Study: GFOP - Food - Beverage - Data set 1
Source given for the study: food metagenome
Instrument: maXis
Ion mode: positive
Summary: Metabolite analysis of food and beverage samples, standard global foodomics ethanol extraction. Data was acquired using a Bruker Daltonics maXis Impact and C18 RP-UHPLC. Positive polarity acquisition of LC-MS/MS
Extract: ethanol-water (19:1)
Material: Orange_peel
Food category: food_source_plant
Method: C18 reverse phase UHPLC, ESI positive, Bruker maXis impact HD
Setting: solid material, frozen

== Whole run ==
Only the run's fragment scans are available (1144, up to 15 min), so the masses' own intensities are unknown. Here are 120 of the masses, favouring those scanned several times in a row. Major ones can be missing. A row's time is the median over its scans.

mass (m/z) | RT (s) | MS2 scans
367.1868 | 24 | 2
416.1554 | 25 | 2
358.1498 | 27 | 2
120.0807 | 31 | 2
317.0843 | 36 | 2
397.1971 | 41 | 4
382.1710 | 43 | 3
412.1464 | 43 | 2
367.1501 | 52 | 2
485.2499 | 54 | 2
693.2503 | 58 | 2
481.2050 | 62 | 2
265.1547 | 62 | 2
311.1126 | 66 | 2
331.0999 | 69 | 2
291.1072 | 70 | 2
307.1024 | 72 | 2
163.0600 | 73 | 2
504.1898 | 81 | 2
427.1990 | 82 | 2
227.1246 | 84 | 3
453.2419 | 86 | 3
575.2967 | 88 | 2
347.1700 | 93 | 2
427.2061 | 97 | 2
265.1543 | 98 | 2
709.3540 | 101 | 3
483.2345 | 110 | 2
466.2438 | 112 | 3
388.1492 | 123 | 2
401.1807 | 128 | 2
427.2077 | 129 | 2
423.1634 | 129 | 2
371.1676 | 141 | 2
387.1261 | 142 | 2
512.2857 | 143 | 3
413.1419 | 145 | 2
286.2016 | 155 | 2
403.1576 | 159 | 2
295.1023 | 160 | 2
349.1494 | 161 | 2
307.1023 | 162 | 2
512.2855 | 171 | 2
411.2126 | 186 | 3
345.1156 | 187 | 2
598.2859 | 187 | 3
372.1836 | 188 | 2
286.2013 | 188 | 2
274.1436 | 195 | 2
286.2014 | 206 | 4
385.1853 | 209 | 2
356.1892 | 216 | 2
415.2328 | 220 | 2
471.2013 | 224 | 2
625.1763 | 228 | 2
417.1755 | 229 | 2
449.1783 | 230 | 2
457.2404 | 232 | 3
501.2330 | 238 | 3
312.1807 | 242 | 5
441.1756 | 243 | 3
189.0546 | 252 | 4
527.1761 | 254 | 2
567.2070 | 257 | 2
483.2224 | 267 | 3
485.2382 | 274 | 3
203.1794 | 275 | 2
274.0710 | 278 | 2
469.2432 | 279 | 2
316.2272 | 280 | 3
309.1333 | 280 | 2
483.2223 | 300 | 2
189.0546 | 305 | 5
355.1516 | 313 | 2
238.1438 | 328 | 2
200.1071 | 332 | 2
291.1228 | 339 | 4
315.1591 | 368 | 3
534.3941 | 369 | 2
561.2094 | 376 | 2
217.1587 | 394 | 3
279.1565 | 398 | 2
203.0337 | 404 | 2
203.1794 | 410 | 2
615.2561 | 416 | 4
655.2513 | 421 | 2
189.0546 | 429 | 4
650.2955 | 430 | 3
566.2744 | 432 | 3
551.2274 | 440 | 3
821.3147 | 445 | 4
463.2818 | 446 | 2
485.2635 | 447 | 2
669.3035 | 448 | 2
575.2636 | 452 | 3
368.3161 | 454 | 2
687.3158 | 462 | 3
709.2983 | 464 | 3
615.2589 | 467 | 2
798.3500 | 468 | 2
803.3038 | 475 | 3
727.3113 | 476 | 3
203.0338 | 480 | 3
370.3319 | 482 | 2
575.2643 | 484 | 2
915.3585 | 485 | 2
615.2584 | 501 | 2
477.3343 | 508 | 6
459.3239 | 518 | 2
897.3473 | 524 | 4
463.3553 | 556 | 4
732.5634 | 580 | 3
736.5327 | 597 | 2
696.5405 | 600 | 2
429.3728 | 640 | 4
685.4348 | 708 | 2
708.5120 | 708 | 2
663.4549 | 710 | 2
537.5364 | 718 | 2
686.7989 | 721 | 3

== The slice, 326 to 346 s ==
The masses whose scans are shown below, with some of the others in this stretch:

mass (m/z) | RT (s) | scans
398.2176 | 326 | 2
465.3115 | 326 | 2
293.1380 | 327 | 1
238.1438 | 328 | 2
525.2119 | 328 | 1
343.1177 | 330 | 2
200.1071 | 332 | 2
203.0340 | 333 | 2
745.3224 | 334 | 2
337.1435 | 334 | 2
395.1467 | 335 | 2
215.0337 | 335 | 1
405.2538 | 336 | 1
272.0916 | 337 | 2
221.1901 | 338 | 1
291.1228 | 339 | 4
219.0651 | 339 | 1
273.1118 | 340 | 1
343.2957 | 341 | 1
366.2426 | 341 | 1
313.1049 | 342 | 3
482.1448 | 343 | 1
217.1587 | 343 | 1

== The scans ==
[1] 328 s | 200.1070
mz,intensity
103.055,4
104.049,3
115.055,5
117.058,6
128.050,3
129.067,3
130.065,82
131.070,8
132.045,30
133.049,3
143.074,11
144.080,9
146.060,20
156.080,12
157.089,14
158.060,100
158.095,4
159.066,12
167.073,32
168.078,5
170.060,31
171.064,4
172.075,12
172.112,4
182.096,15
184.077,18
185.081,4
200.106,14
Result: C13H14NO+; most likely C13H13NO as [M+H]+. No structure assigned.
Peaks: 103.055 C8H7+ loss of C5H7NO; 115.055 C9H7+ loss of C4H7NO; 130.065 C9H8N+ loss of C4H6O; 132.045 C8H6NO+ loss of C5H8; 143.074 C10H9N+•; 144.080 C10H10N+ loss of C3H4O; 146.060 C9H8NO+ loss of C4H6; 156.080 C11H10N+ loss of C2H4O; 157.089 C11H11N+•; 158.060 C10H8NO+ loss of C3H6; 167.073 C12H9N+•; 170.060 C11H8NO+ loss of C2H6; 172.075 C11H10NO+ loss of C2H4; 172.112 C12H14N+ loss of CO; 182.096 C13H12N+ loss of H2O; 200.106 C13H14NO+ (precursor)
Possible structures for C13H13NO [M+H]+ (probability): 3-(3'-Methyl-2'-butenylidene)-2-indolinone, CC(C)=CC=C1C(=O)Nc2ccccc21 (18%); 2-(3-methylbut-2-enylidene)-1H-indol-3-one, CC(C)=CC=C1Nc2ccccc2C1=O (14%); 7,7-dimethyl-1H-pyrano[2,3-g]indole, CC1(C)C=Cc2c(ccc3cc[nH]c23)O1 (6%); not listed (62%)

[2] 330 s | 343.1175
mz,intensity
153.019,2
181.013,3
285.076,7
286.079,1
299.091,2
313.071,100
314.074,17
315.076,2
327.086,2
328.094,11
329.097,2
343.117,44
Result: Neutral formula C19H18O6 ([M+H]+); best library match 6-Demethoxytangeretin, SMILES c1(OC)ccc(-c2cc(=O)c3c(OC)cc(OC)c(OC)c3o2)cc1. No standard was run, so an isomer is possible.
Peaks: 153.019 C7H5O4+ loss of C12H14O2; 181.013 C8H5O5+ loss of C11H14O; 285.076 C16H13O5+ loss of C3H6O; 299.091 C17H15O5+ loss of C2H4O; 313.071 C17H13O6+ loss of C2H6; 327.086 C18H15O6+ loss of CH4; 328.094 C18H16O6+•; 343.117 C19H19O6+ (precursor)

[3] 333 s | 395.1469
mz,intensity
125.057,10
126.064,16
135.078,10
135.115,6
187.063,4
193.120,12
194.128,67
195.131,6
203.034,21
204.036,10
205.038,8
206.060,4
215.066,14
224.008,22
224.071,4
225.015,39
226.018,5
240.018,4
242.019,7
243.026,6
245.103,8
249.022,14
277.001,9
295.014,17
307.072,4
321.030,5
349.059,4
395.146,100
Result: Composition C21H24NaO6+; not identified further.

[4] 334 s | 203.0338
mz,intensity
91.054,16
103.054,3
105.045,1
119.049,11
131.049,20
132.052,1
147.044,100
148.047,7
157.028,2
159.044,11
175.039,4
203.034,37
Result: Composition C11H7O4+; not identified further. Likely class: Coumarins and derivatives.
Peaks: 119.049 C8H7O+ loss of C3O3; 131.049 C9H7O+ loss of C2O3; 147.044 C9H7O2+ loss of C2O2; 159.044 C10H7O2+ loss of CO2; 175.039 C10H7O3+ loss of CO; 203.034 C11H7O4+ (precursor)

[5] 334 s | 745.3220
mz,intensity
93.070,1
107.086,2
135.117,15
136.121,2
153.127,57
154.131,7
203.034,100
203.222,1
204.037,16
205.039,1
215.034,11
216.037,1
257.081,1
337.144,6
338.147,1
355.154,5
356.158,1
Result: Composition C42H49O12+; not identified further. Likely class: Coumarins and derivatives.
Peaks: 135.117 C10H15+; 153.127 C10H17O+; 203.034 C11H7O4+; 215.034 C12H7O4+; 337.144 C21H21O4+; 355.154 C21H23O5+

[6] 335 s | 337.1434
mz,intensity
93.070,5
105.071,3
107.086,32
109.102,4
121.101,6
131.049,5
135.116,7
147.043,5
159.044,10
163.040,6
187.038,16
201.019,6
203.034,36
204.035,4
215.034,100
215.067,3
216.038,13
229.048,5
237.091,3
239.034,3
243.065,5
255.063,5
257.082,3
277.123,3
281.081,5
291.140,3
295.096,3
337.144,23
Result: Composition C21H21O4+; not identified further.
Peaks: 93.070 C7H9+; 107.086 C8H11+; 109.102 C8H13+; 121.101 C9H13+; 131.049 C9H7O+; 159.044 C10H7O2+ loss of C11H14O2; 187.038 C11H7O3+ loss of C10H14O; 203.034 C11H7O4+ loss of C10H14; 215.034 C12H7O4+ loss of C9H14; 243.065 C14H11O4+ loss of C7H10; 281.081 C17H13O4+ loss of C4H8; 337.144 C21H21O4+ (precursor)

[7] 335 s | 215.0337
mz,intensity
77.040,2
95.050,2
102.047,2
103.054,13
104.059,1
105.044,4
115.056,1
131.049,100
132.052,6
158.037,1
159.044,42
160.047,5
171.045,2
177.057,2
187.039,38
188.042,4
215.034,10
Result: Composition C12H7O4+; not identified further.
Peaks: 131.049 C9H7O+ loss of C3O3; 159.044 C10H7O2+ loss of C2O2; 187.039 C11H7O3+ loss of CO; 215.034 C12H7O4+ (precursor)

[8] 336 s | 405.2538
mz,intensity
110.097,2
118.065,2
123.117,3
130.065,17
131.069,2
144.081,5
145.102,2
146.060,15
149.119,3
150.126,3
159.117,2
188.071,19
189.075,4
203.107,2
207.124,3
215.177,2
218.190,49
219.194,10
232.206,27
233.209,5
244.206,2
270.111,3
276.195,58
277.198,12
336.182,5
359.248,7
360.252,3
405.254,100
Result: Best ion formula, uncertain: C26H33N2O2+.
Peaks: 123.117 C9H15+; 130.065 C9H8N+; 144.081 C10H10N+; 146.060 C9H8NO+; 188.071 C11H10NO2+; 218.190 C15H24N+ loss of C11H9NO2; 232.206 C16H26N+ loss of C10H7NO2; 276.195 C17H26NO2+ loss of C9H7N; 359.248 C25H31N2+ loss of CH2O2; 405.254 C26H33N2O2+ (precursor)

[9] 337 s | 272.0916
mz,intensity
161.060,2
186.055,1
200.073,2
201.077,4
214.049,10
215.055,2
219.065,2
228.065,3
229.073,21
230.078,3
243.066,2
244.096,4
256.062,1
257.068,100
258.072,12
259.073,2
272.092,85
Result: C15H14NO4+; most likely C15H13NO4 as [M+H]+. No structure assigned.
Peaks: 214.049 C12H8NO3+ loss of C3H6O; 229.073 C13H11NO3+•; 244.096 C14H14NO3+ loss of CO; 257.068 C14H11NO4+•; 272.092 C15H14NO4+ (precursor)
Possible structures for C15H13NO4 [M+H]+ (probability): 6,8-dimethoxy-3-methyl-9H-carbazole-1,4-dione, COc1cc(OC)c2[nH]c3c(c2c1)C(=O)C(C)=CC3=O (10%); 5,7-dimethoxy-3-methyl-9H-carbazole-1,4-dione, COc1cc(OC)c2c3c([nH]c2c1)C(=O)C=C(C)C3=O (7%); 3,6-dimethoxy-2-methyl-9H-carbazole-1,4-dione, COC1=C(C)C(=O)c2[nH]c3ccc(OC)cc3c2C1=O (4%); 8-hydroxy-3,7-dimethoxy-4-methylindeno[1,2-b]pyridin-5-one, COc1cc2c(cc1O)-c1ncc(OC)c(C)c1C2=O (3%); not listed (76%)

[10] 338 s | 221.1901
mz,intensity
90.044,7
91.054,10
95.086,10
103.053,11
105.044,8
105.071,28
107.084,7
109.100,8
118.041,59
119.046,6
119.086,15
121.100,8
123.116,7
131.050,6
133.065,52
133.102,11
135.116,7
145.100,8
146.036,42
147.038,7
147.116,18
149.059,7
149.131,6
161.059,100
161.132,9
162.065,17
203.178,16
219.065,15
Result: C15H25O+; most likely C15H24O as [M+H]+. No structure assigned. Much of the strong signal is not assigned to this ion.

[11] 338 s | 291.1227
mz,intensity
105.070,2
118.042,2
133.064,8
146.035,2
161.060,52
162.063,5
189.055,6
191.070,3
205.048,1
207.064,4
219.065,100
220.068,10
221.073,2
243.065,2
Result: C16H19O5+; most likely C16H18O5 as [M+H]+. No structure assigned. Likely class: Coumarins and derivatives.
Peaks: 133.064 C9H9O+ loss of C7H10O4; 161.060 C10H9O2+ loss of C6H10O3; 189.055 C11H9O3+ loss of C5H10O2; 219.065 C12H11O4+ loss of C4H8O
Possible structures (probability): Isosibiricin, COc1cc(OC)c2ccc(=O)oc2c1CC(=O)C(C)C as [M+H]+ (10%); Sibiricin, COc1cc(OC)c2ccc(=O)oc2c1CC1OC1(C)C as [M+H]+ (4%); Isomexoticin, COc1cc(OC)c2ccc(=O)oc2c1CC(O)C(C)(C)O as [M+H-H2O]+ (3%); not listed (83%)

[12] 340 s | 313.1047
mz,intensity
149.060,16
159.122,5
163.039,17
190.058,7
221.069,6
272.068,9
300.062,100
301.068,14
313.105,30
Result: Appears at about the same time as scan 11, and the two masses fit one molecule, C16H18O5, as [M+H]+ there and [M+Na]+ here. So this ion is probably C16H18NaO5+.

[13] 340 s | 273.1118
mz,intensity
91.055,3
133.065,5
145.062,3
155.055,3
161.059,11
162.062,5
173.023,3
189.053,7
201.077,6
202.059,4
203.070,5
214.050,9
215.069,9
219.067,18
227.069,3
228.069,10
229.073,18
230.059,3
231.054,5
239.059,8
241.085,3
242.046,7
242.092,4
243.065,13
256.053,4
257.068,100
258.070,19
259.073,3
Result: Composition C16H17O4+; not identified further. Another ion of the same compound would help confirm this.

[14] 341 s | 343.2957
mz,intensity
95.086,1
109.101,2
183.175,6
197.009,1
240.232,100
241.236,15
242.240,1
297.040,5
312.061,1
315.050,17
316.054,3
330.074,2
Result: Composition C19H39N2O3+; not identified further. Likely class: Carboxylic acids and derivatives.
Peaks: 183.175 C12H23O+ loss of C7H16N2O2; 240.232 C15H30NO+ loss of C4H9NO2

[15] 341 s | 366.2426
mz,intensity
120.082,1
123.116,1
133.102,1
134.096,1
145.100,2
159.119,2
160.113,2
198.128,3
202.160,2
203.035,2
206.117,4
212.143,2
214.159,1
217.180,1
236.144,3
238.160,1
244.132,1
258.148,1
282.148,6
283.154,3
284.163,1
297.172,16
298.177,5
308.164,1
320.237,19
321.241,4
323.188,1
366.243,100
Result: C24H32NO2+; most likely C24H31NO2 as [M+H]+. No structure assigned.
Peaks: 120.082 C8H10N+; 123.116 C9H15+; 133.102 C10H13+; 134.096 C9H12N+; 160.113 C11H14N+; 198.128 C14H16N+ loss of C10H16O2; 206.117 C12H16NO2+ loss of C12H16; 212.143 C15H18N+ loss of C9H14O2; 214.159 C15H20N+ loss of C9H12O2; 236.144 C17H18N+ loss of C7H14O2; 238.160 C17H20N+ loss of C7H12O2; 244.132 C15H18NO2+ loss of C9H14; 282.148 C18H20NO2+ loss of C6H12; 297.172 C19H23NO2+•; 308.164 C20H22NO2+ loss of C4H10; 320.237 C23H30N+ loss of CH2O2; 366.243 C24H32NO2+ (precursor)

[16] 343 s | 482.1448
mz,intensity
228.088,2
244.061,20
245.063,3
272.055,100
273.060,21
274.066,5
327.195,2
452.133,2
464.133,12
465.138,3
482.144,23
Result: C25H24NO9+; most likely C25H23NO9 as [M+H]+. No structure assigned. Likely class: Benzodioxanes.
Peaks: 244.061 C13H10NO4+; 272.055 C14H10NO5+; 464.133 C25H22NO8+ loss of H2O; 482.144 C25H24NO9+ (precursor)

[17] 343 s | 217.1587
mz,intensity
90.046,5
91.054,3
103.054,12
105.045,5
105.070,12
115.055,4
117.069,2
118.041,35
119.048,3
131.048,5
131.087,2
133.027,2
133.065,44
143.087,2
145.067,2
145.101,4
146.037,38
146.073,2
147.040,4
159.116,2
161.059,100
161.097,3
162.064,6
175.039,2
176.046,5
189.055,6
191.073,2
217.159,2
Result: Best ion formula, uncertain: C15H21O+. Much of the strong signal is not assigned to this ion.

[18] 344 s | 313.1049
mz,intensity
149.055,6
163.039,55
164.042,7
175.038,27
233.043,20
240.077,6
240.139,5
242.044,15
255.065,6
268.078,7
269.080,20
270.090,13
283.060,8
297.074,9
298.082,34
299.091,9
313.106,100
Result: Appears at about the same time as scan 11, and the two masses fit one molecule, C16H18O5, as [M+H]+ there and [M+Na]+ here. That would make the ion C16H18NaO5+.

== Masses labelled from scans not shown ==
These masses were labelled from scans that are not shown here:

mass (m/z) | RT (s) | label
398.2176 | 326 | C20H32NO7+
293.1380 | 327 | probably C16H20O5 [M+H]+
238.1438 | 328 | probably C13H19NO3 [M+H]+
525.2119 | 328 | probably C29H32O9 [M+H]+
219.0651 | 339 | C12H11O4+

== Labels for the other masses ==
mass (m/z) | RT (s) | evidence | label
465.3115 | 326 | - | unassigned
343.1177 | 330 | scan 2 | putatively 6-Demethoxytangeretin, C19H18O6 [M+H]+
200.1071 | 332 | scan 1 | probably C13H13NO [M+H]+
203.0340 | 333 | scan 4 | C11H7O4+
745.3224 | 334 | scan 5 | C42H49O12+
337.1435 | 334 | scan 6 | C21H21O4+
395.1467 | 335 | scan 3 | probably C21H24NaO6+
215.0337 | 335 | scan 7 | C12H7O4+
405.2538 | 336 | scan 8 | tentatively C26H33N2O2+
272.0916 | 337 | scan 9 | probably C15H13NO4 [M+H]+
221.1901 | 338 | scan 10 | probably C15H24O [M+H]+ (the spectrum may be mixed)
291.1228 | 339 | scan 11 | probably C16H18O5 [M+H]+
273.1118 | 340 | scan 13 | probably C16H17O4+
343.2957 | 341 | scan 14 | C19H39N2O3+
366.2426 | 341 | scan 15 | probably C24H31NO2 [M+H]+
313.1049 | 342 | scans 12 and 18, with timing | probably [M+Na]+ of the molecule that gives 291.1228 (C16H18O5)
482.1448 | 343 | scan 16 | probably C25H23NO9 [M+H]+
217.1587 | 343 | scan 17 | tentatively C15H21O+ (the spectrum may be mixed)

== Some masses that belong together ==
- At 339 s, 2 masses probably come from one molecule, C16H18O5: 291.1228 [M+H]+ and 313.1049 [M+Na]+.